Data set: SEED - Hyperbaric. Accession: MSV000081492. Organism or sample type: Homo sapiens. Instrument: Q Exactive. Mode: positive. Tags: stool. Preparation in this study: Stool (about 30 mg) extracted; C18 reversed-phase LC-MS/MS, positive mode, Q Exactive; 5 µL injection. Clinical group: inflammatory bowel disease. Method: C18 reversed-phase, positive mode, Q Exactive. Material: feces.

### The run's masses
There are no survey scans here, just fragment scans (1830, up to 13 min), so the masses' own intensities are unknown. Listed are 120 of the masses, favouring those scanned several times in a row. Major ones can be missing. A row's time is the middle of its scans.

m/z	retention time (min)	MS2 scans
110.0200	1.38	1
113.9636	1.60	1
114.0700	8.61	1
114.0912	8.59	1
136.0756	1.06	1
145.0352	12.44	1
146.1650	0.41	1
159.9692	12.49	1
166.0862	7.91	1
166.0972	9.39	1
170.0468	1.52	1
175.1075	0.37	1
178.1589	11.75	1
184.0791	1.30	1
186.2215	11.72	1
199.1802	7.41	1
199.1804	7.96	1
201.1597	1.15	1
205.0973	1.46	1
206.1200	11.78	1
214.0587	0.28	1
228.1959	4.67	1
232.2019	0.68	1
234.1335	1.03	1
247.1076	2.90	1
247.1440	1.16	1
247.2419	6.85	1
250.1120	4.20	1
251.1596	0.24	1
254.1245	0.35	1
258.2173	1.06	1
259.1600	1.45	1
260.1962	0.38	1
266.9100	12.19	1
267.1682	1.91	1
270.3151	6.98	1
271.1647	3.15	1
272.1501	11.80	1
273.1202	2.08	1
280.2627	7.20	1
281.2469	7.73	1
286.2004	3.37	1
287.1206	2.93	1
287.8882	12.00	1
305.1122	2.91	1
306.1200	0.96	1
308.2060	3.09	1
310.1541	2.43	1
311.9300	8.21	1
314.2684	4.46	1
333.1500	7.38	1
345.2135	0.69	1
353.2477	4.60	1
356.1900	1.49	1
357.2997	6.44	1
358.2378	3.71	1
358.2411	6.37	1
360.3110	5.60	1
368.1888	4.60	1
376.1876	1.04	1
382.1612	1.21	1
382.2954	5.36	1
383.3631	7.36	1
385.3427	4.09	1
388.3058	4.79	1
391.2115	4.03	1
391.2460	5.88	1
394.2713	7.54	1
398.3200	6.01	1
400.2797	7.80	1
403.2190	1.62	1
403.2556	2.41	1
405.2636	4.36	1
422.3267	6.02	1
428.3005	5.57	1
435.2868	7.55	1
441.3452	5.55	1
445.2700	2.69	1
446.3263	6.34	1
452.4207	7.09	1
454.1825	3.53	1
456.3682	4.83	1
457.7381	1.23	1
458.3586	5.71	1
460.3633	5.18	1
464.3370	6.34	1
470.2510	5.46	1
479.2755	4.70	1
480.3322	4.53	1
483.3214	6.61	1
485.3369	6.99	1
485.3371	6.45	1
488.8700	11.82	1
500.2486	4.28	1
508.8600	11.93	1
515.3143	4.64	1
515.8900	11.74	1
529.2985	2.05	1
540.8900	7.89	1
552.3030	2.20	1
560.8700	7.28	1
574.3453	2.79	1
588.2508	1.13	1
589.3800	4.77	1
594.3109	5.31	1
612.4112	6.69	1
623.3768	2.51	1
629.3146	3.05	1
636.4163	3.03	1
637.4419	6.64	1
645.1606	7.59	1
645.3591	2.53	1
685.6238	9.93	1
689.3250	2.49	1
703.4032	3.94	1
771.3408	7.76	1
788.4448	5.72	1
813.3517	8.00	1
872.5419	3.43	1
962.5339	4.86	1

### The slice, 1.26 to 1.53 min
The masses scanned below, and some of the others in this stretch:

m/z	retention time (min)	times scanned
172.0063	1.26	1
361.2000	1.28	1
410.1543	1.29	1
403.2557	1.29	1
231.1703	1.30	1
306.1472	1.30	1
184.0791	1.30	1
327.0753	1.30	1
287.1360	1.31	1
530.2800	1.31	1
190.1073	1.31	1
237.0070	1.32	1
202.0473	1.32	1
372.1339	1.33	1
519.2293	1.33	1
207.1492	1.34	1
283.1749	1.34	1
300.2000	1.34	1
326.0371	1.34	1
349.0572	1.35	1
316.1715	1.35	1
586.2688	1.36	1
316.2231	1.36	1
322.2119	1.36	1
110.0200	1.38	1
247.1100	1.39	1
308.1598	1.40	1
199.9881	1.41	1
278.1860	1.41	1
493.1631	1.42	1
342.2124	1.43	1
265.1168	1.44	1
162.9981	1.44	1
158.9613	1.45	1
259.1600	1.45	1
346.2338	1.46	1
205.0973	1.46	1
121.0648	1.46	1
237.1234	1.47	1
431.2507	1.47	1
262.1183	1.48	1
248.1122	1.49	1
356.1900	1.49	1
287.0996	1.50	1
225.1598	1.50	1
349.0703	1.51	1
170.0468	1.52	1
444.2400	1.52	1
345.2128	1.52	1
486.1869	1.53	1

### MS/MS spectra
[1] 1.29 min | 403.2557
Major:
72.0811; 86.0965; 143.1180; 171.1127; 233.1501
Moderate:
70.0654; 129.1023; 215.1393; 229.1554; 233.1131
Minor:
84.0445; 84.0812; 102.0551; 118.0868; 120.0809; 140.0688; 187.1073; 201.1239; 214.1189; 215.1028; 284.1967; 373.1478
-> Likely formula C18H34N4O6 ([M+H]+, ion C18H35N4O6+).
Peak formulas, by exact mass: 70.0654 = C4H8N+ | 72.0811 = C4H10N+ | 86.0965 = C5H12N+ | 120.0809 = C8H10N+ | 129.1023 = C6H13N2O+ | 143.1180 = C7H15N2O+ | 171.1127 = C8H15N2O2+ | 215.1393 = C10H19N2O3+ | 229.1554 = C11H21N2O3+ | 233.1131 = C9H17N2O5+ | 233.1501 = C10H21N2O4+ | 284.1967 = C14H26N3O3+

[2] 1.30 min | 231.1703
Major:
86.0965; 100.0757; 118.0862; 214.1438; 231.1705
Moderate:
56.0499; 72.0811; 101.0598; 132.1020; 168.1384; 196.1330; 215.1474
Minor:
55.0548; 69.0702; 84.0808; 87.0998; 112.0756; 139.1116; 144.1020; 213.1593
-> Likely formula C11H22N2O3 ([M+H]+, ion C11H23N2O3+).
Candidates for C11H22N2O3 [M+H]+, with the chance of each: 2-(5-aminopentanoylamino)-4-methylpentanoic acid, CC(C)CC(NC(=O)CCCCN)C(=O)O, p=0.36 | something else, p=0.64
Peak formulas, by exact mass: 56.0499 = C3H6N+ | 72.0811 = C4H10N+ | 86.0965 = C5H12N+ | 100.0757 = C5H10NO+ | 101.0598 = C5H9O2+ | 112.0756 = C6H10NO+ | 118.0862 = C5H12NO2+ | 132.1020 = C6H14NO2+ loss of C5H9NO | 168.1384 = C10H18NO+ loss of CH5NO2 | 196.1330 = C11H18NO2+ loss of H2O + NH3 | 214.1438 = C11H20NO3+ loss of NH3 | 231.1705 = precursor

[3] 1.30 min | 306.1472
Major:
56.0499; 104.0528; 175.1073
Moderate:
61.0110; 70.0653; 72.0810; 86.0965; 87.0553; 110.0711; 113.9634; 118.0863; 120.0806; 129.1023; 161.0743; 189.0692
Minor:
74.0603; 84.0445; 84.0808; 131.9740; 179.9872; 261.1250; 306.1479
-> Likely Met-Gly-Val, CSCCC(N)C(=O)NCC(=O)NC(C(=O)O)C(C)C or a close isomer (C12H23N3O4S, [M+H]+).
Peak formulas, by exact mass: 56.0499 = C3H6N+ | 61.0110 = C2H5S+ | 70.0653 = C4H8N+ | 72.0810 = C4H10N+ | 74.0603 = C3H8NO+ | 84.0445 = C4H6NO+ | 84.0808 = C5H10N+ | 86.0965 = C5H12N+ | 87.0553 = C3H7N2O+ | 104.0528 = C4H10NS+ | 110.0711 = C5H8N3+ | 118.0863 = C5H12NO2+ | 120.0806 = C8H10N+ | 129.1023 = C6H13N2O+ | 161.0743 = C6H13N2OS+ | 175.1073 = C7H15N2O3+ | 189.0692 = C7H13N2O2S+ | 306.1479 = precursor

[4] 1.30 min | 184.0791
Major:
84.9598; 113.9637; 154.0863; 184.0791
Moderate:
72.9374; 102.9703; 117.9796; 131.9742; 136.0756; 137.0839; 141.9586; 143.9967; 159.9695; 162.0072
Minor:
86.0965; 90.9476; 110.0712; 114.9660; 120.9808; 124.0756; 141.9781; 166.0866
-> Ion formula probably C9H14NOS+. Much of the strong signal is not assigned to this ion.

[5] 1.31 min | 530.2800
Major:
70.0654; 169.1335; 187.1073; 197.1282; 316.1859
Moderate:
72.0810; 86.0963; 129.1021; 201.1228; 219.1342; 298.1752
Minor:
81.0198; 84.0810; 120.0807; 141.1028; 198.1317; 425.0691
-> Likely formula C23H39N5O9 ([M+H]+, ion C23H40N5O9+). Class: Polypeptides.
Candidates for C23H39N5O9 [M+H]+, with the chance of each: CC(C)C(NC(=O)C1CCCN1C(=O)C(NC(=O)C(N)CC(=O)O)C(C)C)C(=O)NC(C(=O)O)C(C)O (in silico), p=0.14 | something else, p=0.86
Peak formulas, by exact mass: 70.0654 = C4H8N+ | 72.0810 = C4H10N+ | 84.0810 = C5H10N+ | 86.0963 = C5H12N+ | 129.1021 = C6H13N2O+ | 169.1335 = C9H17N2O+ | 187.1073 = C8H15N2O3+ | 197.1282 = C10H17N2O2+ | 201.1228 = C9H17N2O3+ | 219.1342 = C9H19N2O4+ | 298.1752 = C14H24N3O4+ | 316.1859 = C14H26N3O5+

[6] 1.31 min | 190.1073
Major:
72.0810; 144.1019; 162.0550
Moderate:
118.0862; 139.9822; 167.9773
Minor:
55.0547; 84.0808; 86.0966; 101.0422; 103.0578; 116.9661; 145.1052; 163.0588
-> Composition C8H16NO4+; not identified further.
Peak formulas, by exact mass: 72.0810 = C4H10N+ | 118.0862 = C5H12NO2+ loss of C3H4O2 | 144.1019 = C7H14NO2+ loss of CH2O2

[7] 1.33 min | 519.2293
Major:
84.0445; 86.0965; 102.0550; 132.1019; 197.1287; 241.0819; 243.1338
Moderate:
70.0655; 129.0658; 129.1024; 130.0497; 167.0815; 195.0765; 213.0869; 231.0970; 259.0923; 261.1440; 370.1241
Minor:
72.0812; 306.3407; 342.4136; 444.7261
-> Likely formula C21H34N4O11 ([M+H]+, ion C21H35N4O11+).
Candidates for C21H34N4O11 [M+H]+, with the chance of each: CC(C)CC(NC(=O)C(CCC(=O)O)NC(=O)C(CCC(=O)O)NC(=O)C(N)CCC(=O)O)C(=O)O (in silico), p=0.09 | CCC(C)C(NC(=O)C(CCC(=O)O)NC(=O)C(CCC(=O)O)NC(=O)C(N)CCC(=O)O)C(=O)O (in silico), p=0.06 | something else, p=0.85
Peak formulas, by exact mass: 70.0655 = C4H8N+ | 72.0812 = C4H10N+ | 84.0445 = C4H6NO+ | 86.0965 = C5H12N+ | 102.0550 = C4H8NO2+ | 129.0658 = C5H9N2O2+ | 129.1024 = C6H13N2O+ | 130.0497 = C5H8NO3+ | 132.1019 = C6H14NO2+ | 167.0815 = C8H11N2O2+ | 195.0765 = C9H11N2O3+ | 197.1287 = C10H17N2O2+ | 213.0869 = C9H13N2O4+ | 231.0970 = C9H15N2O5+ | 241.0819 = C10H13N2O5+ | 243.1338 = C11H19N2O4+ | 259.0923 = C10H15N2O6+ | 261.1440 = C11H21N2O5+ | 370.1241 = C15H20N3O8+

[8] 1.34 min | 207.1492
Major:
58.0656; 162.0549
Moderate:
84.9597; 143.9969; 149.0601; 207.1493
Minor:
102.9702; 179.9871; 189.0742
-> Tentatively Norlidocaine, CCNCC(=O)Nc1c(C)cccc1C (C12H18N2O, [M+H]+).
Candidates for C12H18N2O [M+H]+, with the chance of each: Norlidocaine, CCNCC(=O)Nc1c(C)cccc1C, p=0.58 | something else, p=0.42
Peak formulas, by exact mass: 58.0656 = C3H8N+ | 207.1493 = precursor

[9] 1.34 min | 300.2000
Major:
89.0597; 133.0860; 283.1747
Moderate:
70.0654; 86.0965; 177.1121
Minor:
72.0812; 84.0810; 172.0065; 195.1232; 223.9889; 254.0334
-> [M+NH4]+ of C12H26O7: Hexaethylene glycol, OCCOCCOCCOCCOCCOCCO, or an isomer much like it. Class: Organooxygen compounds.
Candidates for C12H26O7 [M+NH4]+, with the chance of each: Hexaethylene glycol, OCCOCCOCCOCCOCCOCCO, p=0.46 | something else, p=0.54
Peak formulas, by exact mass: 89.0597 = C4H9O2+ | 133.0860 = C6H13O3+ | 283.1747 = C12H27O7+ loss of NH3

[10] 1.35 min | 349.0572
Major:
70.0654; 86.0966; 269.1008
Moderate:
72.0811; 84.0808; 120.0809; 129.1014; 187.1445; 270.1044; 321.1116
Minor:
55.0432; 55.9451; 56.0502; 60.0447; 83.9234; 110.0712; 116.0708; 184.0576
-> Precursor loses SO3 to 269.1008. Small ions: 120.0809 C8H10N+, 86.0966 C5H12N+, 84.0808 C5H10N+, 72.0811 C4H10N+, 70.0654 C4H8N+. Possible markers: 86.0966 (leucine or isoleucine immonium), 70.0654 (proline immonium). No formula scored well. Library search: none.

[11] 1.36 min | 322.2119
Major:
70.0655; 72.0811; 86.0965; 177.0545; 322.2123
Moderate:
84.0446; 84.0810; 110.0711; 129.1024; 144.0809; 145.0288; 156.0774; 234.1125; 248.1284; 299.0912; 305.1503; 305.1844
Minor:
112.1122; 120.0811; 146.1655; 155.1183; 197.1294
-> Likely formula C17H27N3O3 ([M+H]+, ion C17H28N3O3+).
Peak formulas, by exact mass: 70.0655 = C4H8N+ | 72.0811 = C4H10N+ | 84.0446 = C4H6NO+ | 84.0810 = C5H10N+ | 86.0965 = C5H12N+ | 110.0711 = C5H8N3+ | 112.1122 = C7H14N+ | 120.0811 = C8H10N+ | 129.1024 = C6H13N2O+ | 144.0809 = C10H10N+ | 145.0288 = C9H5O2+ | 155.1183 = C8H15N2O+ | 156.0774 = C6H10N3O2+ | 177.0545 = C10H9O3+ | 234.1125 = C13H16NO3+ loss of C4H12N2 | 248.1284 = C14H18NO3+ loss of C3H10N2 | 322.2123 = precursor

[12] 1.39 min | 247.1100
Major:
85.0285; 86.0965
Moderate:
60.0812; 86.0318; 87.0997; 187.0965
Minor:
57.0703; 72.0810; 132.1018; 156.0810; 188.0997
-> Likely formula C10H18N2O3S ([M+H]+, ion C10H19N2O3S+).
Candidates for C10H18N2O3S [M+H]+, with the chance of each: 3-methyl-2-(1,3-thiazolidine-4-carbonylamino)pentanoic acid, CCC(C)C(NC(=O)C1CSCN1)C(=O)O, p=0.17 | 4-methyl-2-(1,3-thiazolidine-4-carbonylamino)pentanoic acid, CC(C)CC(NC(=O)C1CSCN1)C(=O)O, p=0.03 | something else, p=0.80
Peak formulas, by exact mass: 60.0812 = C3H10N+ | 85.0285 = C4H5O2+ | 86.0965 = C5H12N+

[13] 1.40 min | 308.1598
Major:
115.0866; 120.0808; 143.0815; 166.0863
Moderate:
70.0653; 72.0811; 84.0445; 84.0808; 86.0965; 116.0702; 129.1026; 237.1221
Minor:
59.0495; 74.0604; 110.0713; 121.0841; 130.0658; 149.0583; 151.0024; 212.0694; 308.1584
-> Likely formula C15H21N3O4 ([M+H]+, ion C15H22N3O4+).
Peak formulas, by exact mass: 70.0653 = C4H8N+ | 72.0811 = C4H10N+ | 84.0445 = C4H6NO+ | 84.0808 = C5H10N+ | 86.0965 = C5H12N+ | 110.0713 = C5H8N3+ | 115.0866 = C5H11N2O+ | 116.0702 = C5H10NO2+ | 120.0808 = C8H10N+ | 129.1026 = C6H13N2O+ | 143.0815 = C6H11N2O2+ | 166.0863 = C9H12NO2+ | 308.1584 = precursor

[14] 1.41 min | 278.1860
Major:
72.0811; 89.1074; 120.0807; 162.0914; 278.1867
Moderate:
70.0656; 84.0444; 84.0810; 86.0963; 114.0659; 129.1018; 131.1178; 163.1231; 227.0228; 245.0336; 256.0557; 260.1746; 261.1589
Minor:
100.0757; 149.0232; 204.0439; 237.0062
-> [M+H]+ of C15H23N3O2, probably 2-acetamido-N-(4-aminobutyl)-3-phenylpropanamide, CC(=O)NC(Cc1ccccc1)C(=O)NCCCCN.
Candidates for C15H23N3O2 [M+H]+, with the chance of each: 2-acetamido-N-(4-aminobutyl)-3-phenylpropanamide, CC(=O)NC(Cc1ccccc1)C(=O)NCCCCN, p=0.73 | something else, p=0.27
Peak formulas, by exact mass: 70.0656 = C4H8N+ | 72.0811 = C4H10N+ | 84.0444 = C4H6NO+ | 84.0810 = C5H10N+ | 86.0963 = C5H12N+ | 89.1074 = C4H13N2+ | 114.0659 = C4H8N3O+ | 120.0807 = C8H10N+ phenylalanine immonium | 129.1018 = C6H13N2O+ | 131.1178 = C6H15N2O+ | 162.0914 = C10H12NO+ | 163.1231 = C10H15N2+ | 261.1589 = C15H21N2O2+ loss of NH3 | 278.1867 = precursor

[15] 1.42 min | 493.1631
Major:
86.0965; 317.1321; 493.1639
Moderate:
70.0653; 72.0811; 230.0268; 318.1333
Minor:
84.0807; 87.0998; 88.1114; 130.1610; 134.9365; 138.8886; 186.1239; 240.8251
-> Precursor loses C6H8O6 to 317.1321. Small ions: 86.0965 C5H12N+, 72.0811 C4H10N+, 70.0653 C4H8N+. Possible markers: 86.0965 (leucine or isoleucine immonium). Tentative formulas, best first: C23H29N2O8S+ 0.30. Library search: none.

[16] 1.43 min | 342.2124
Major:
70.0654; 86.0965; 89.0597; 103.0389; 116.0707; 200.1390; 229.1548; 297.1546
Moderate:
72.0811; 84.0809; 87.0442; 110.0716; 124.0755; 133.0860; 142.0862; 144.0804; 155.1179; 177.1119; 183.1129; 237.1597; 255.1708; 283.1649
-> Composition C14H32NO8+; not identified further. A better scan would help confirm this.
Peak formulas, by exact mass: 87.0442 = C4H7O2+ | 89.0597 = C4H9O2+ | 103.0389 = C4H7O3+ | 133.0860 = C6H13O3+ | 177.1119 = C8H17O4+ | 297.1546 = C12H25O8+ loss of C2H7N

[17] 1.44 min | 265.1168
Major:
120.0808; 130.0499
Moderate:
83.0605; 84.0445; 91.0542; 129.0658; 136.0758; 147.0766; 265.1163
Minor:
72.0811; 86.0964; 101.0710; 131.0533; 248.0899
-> Composition C13H17N2O4+; not identified further.
Peak formulas, by exact mass: 83.0605 = C4H7N2+ | 84.0445 = C4H6NO+ | 86.0964 = C5H12N+ | 91.0542 = C7H7+ | 120.0808 = C8H10N+ | 129.0658 = C5H9N2O2+ | 130.0499 = C5H8NO3+ | 136.0758 = C8H10NO+ | 147.0766 = C5H11N2O3+ | 265.1163 = precursor

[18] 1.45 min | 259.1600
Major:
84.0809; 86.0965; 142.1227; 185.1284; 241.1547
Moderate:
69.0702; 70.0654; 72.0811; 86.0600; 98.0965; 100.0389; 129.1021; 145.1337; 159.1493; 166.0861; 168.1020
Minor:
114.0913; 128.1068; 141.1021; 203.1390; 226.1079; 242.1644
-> Small ions: 159.1493 C8H19N2O+, 145.1337 C7H17N2O+, 142.1227 C8H16NO+, 129.1021 C6H13N2O+, 98.0965 C6H12N+, 86.0965 C5H12N+, 86.0600 C4H8NO+, 84.0809 C5H10N+, 72.0811 C4H10N+, 70.0654 C4H8N+. Possible markers: 86.0965 (leucine or isoleucine immonium), 84.0809 (lysine or pipecolate immonium). No formula scored well. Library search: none.

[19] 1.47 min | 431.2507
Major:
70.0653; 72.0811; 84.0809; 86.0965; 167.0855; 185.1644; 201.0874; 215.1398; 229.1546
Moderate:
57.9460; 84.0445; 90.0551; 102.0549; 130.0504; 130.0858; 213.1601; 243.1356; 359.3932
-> Ion formula probably C19H35N4O7+. A better scan would help confirm this.
Peak formulas, by exact mass: 70.0653 = C4H8N+ | 72.0811 = C4H10N+ | 84.0445 = C4H6NO+ | 84.0809 = C5H10N+ | 86.0965 = C5H12N+ | 90.0551 = C3H8NO2+ | 102.0549 = C4H8NO2+ | 130.0504 = C5H8NO3+ | 130.0858 = C6H12NO2+ | 167.0855 = C13H11+ | 185.1644 = C10H21N2O+ | 201.0874 = C8H13N2O4+ | 213.1601 = C11H21N2O2+ | 215.1398 = C10H19N2O3+ | 229.1546 = C11H21N2O3+

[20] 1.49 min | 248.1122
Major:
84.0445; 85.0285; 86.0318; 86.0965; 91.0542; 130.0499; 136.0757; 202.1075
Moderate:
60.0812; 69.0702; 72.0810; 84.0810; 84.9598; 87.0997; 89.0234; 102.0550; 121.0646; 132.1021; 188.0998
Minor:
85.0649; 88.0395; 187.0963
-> Likely formula C10H17NO6 ([M+H]+, ion C10H18NO6+). Class: Carboxylic acids and derivatives.
Peak formulas, by exact mass: 60.0812 = C3H10N+ | 69.0702 = C5H9+ | 72.0810 = C4H10N+ | 84.0445 = C4H6NO+ | 84.0810 = C5H10N+ | 85.0285 = C4H5O2+ | 85.0649 = C5H9O+ | 86.0965 = C5H12N+ | 88.0395 = C3H6NO2+ | 89.0234 = C3H5O3+ | 91.0542 = C7H7+ | 102.0550 = C4H8NO2+ | 121.0646 = C8H9O+ | 130.0499 = C5H8NO3+ | 132.1021 = C6H14NO2+ | 136.0757 = C8H10NO+ | 187.0963 = C9H15O4+ loss of CH3NO2 | 202.1075 = C9H16NO4+ loss of CH2O2

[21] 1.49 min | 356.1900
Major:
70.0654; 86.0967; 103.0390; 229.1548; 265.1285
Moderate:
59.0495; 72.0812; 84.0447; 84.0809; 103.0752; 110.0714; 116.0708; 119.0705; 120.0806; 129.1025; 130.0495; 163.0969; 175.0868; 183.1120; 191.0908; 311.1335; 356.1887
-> Precursor loses C2H7N to 311.1335. Small ions: 130.0495 C5H8NO3+, 129.1025 C6H13N2O+, 120.0806 C8H10N+, 119.0705 C5H11O3+, 116.0708 C5H10NO2+, 110.0714 C5H8N3+, 103.0752 C5H11O2+, 103.0390 C4H7O3+, 86.0967 C5H12N+, 84.0809 C5H10N+, 84.0447 C4H6NO+, 72.0812 C4H10N+, 70.0654 C4H8N+, 59.0495 C3H7O+. Possible markers: 86.0967 (leucine or isoleucine immonium), 84.0809 (lysine or pipecolate immonium), 70.0654 (proline immonium). Tentative formulas, best first: C14H30NO9+ 0.14. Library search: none.

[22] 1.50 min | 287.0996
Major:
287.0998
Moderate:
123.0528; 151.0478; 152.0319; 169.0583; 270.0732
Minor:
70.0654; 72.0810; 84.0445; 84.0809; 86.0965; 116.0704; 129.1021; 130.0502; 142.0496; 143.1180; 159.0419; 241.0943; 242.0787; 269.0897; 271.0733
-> Formula C13H16N2O4, ion [M+Na]+. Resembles Phenylacetylglutamine (NC(=O)CCC(NC(=O)Cc1ccccc1)C(=O)O) but not peak for peak; possibly an isomer.
Peak formulas, by exact mass: 123.0528 = C4H8N2NaO+ | 151.0478 = C5H8N2NaO2+ | 152.0319 = C5H7NNaO3+ | 169.0583 = C5H10N2NaO3+ | 270.0732 = C13H13NNaO4+ loss of NH3 | 287.0998 = precursor

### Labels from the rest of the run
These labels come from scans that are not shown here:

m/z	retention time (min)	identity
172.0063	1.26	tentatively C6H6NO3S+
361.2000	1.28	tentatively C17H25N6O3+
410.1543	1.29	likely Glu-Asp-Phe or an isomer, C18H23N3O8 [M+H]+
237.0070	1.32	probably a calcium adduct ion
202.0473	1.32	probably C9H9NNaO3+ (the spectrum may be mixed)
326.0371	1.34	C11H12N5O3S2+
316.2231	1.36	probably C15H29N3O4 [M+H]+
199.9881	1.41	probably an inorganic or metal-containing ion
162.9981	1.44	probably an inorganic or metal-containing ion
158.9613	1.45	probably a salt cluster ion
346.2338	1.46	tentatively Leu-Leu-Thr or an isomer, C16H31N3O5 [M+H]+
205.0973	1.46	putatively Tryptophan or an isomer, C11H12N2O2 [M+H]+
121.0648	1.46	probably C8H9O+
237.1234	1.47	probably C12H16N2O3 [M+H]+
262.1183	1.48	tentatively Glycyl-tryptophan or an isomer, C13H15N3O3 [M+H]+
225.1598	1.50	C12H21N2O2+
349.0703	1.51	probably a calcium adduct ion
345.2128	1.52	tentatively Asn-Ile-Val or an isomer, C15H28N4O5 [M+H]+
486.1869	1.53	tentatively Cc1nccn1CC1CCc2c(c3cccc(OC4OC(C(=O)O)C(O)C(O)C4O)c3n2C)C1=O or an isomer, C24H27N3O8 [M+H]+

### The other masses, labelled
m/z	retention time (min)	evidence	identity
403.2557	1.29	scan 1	probably C18H34N4O6 [M+H]+
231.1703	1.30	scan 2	probably C11H22N2O3 [M+H]+
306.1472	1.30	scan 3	likely Met-Gly-Val or an isomer, C12H23N3O4S [M+H]+
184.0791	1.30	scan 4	tentatively C9H14NOS+ (the spectrum may be mixed)
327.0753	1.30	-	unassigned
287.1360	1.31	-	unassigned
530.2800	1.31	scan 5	probably C23H39N5O9 [M+H]+
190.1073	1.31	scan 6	C8H16NO4+
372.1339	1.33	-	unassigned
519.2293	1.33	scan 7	probably C21H34N4O11 [M+H]+
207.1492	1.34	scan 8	tentatively Norlidocaine, C12H18N2O [M+H]+
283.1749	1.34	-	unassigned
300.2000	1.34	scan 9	Hexaethylene glycol or an isomer, C12H26O7 [M+NH4]+, usually a lab contaminant
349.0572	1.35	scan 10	unassigned
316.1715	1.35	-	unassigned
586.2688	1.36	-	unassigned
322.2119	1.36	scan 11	probably C17H27N3O3 [M+H]+
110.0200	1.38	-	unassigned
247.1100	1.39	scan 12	probably C10H18N2O3S [M+H]+
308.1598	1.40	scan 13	probably C15H21N3O4 [M+H]+
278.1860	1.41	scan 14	likely 2-acetamido-N-(4-aminobutyl)-3-phenylpropanamide, C15H23N3O2 [M+H]+
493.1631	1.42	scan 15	unassigned
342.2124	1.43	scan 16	probably C14H32NO8+
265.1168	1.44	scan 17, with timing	probably [M+H]+ of the molecule that gives 287.0996 (tentatively Phenylacetylglutamine or an isomer)
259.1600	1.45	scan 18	unassigned
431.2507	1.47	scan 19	tentatively C19H35N4O7+
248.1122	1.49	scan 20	probably C10H17NO6 [M+H]+
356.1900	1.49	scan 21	unassigned
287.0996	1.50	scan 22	tentatively Phenylacetylglutamine or an isomer, C13H16N2O4 [M+Na]+
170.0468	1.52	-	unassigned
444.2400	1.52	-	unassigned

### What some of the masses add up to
- At 1.50 min, 2 masses probably come from one molecule, tentatively Phenylacetylglutamine or an isomer (C13H16N2O4): 287.0996 [M+Na]+ and 265.1168 [M+H]+.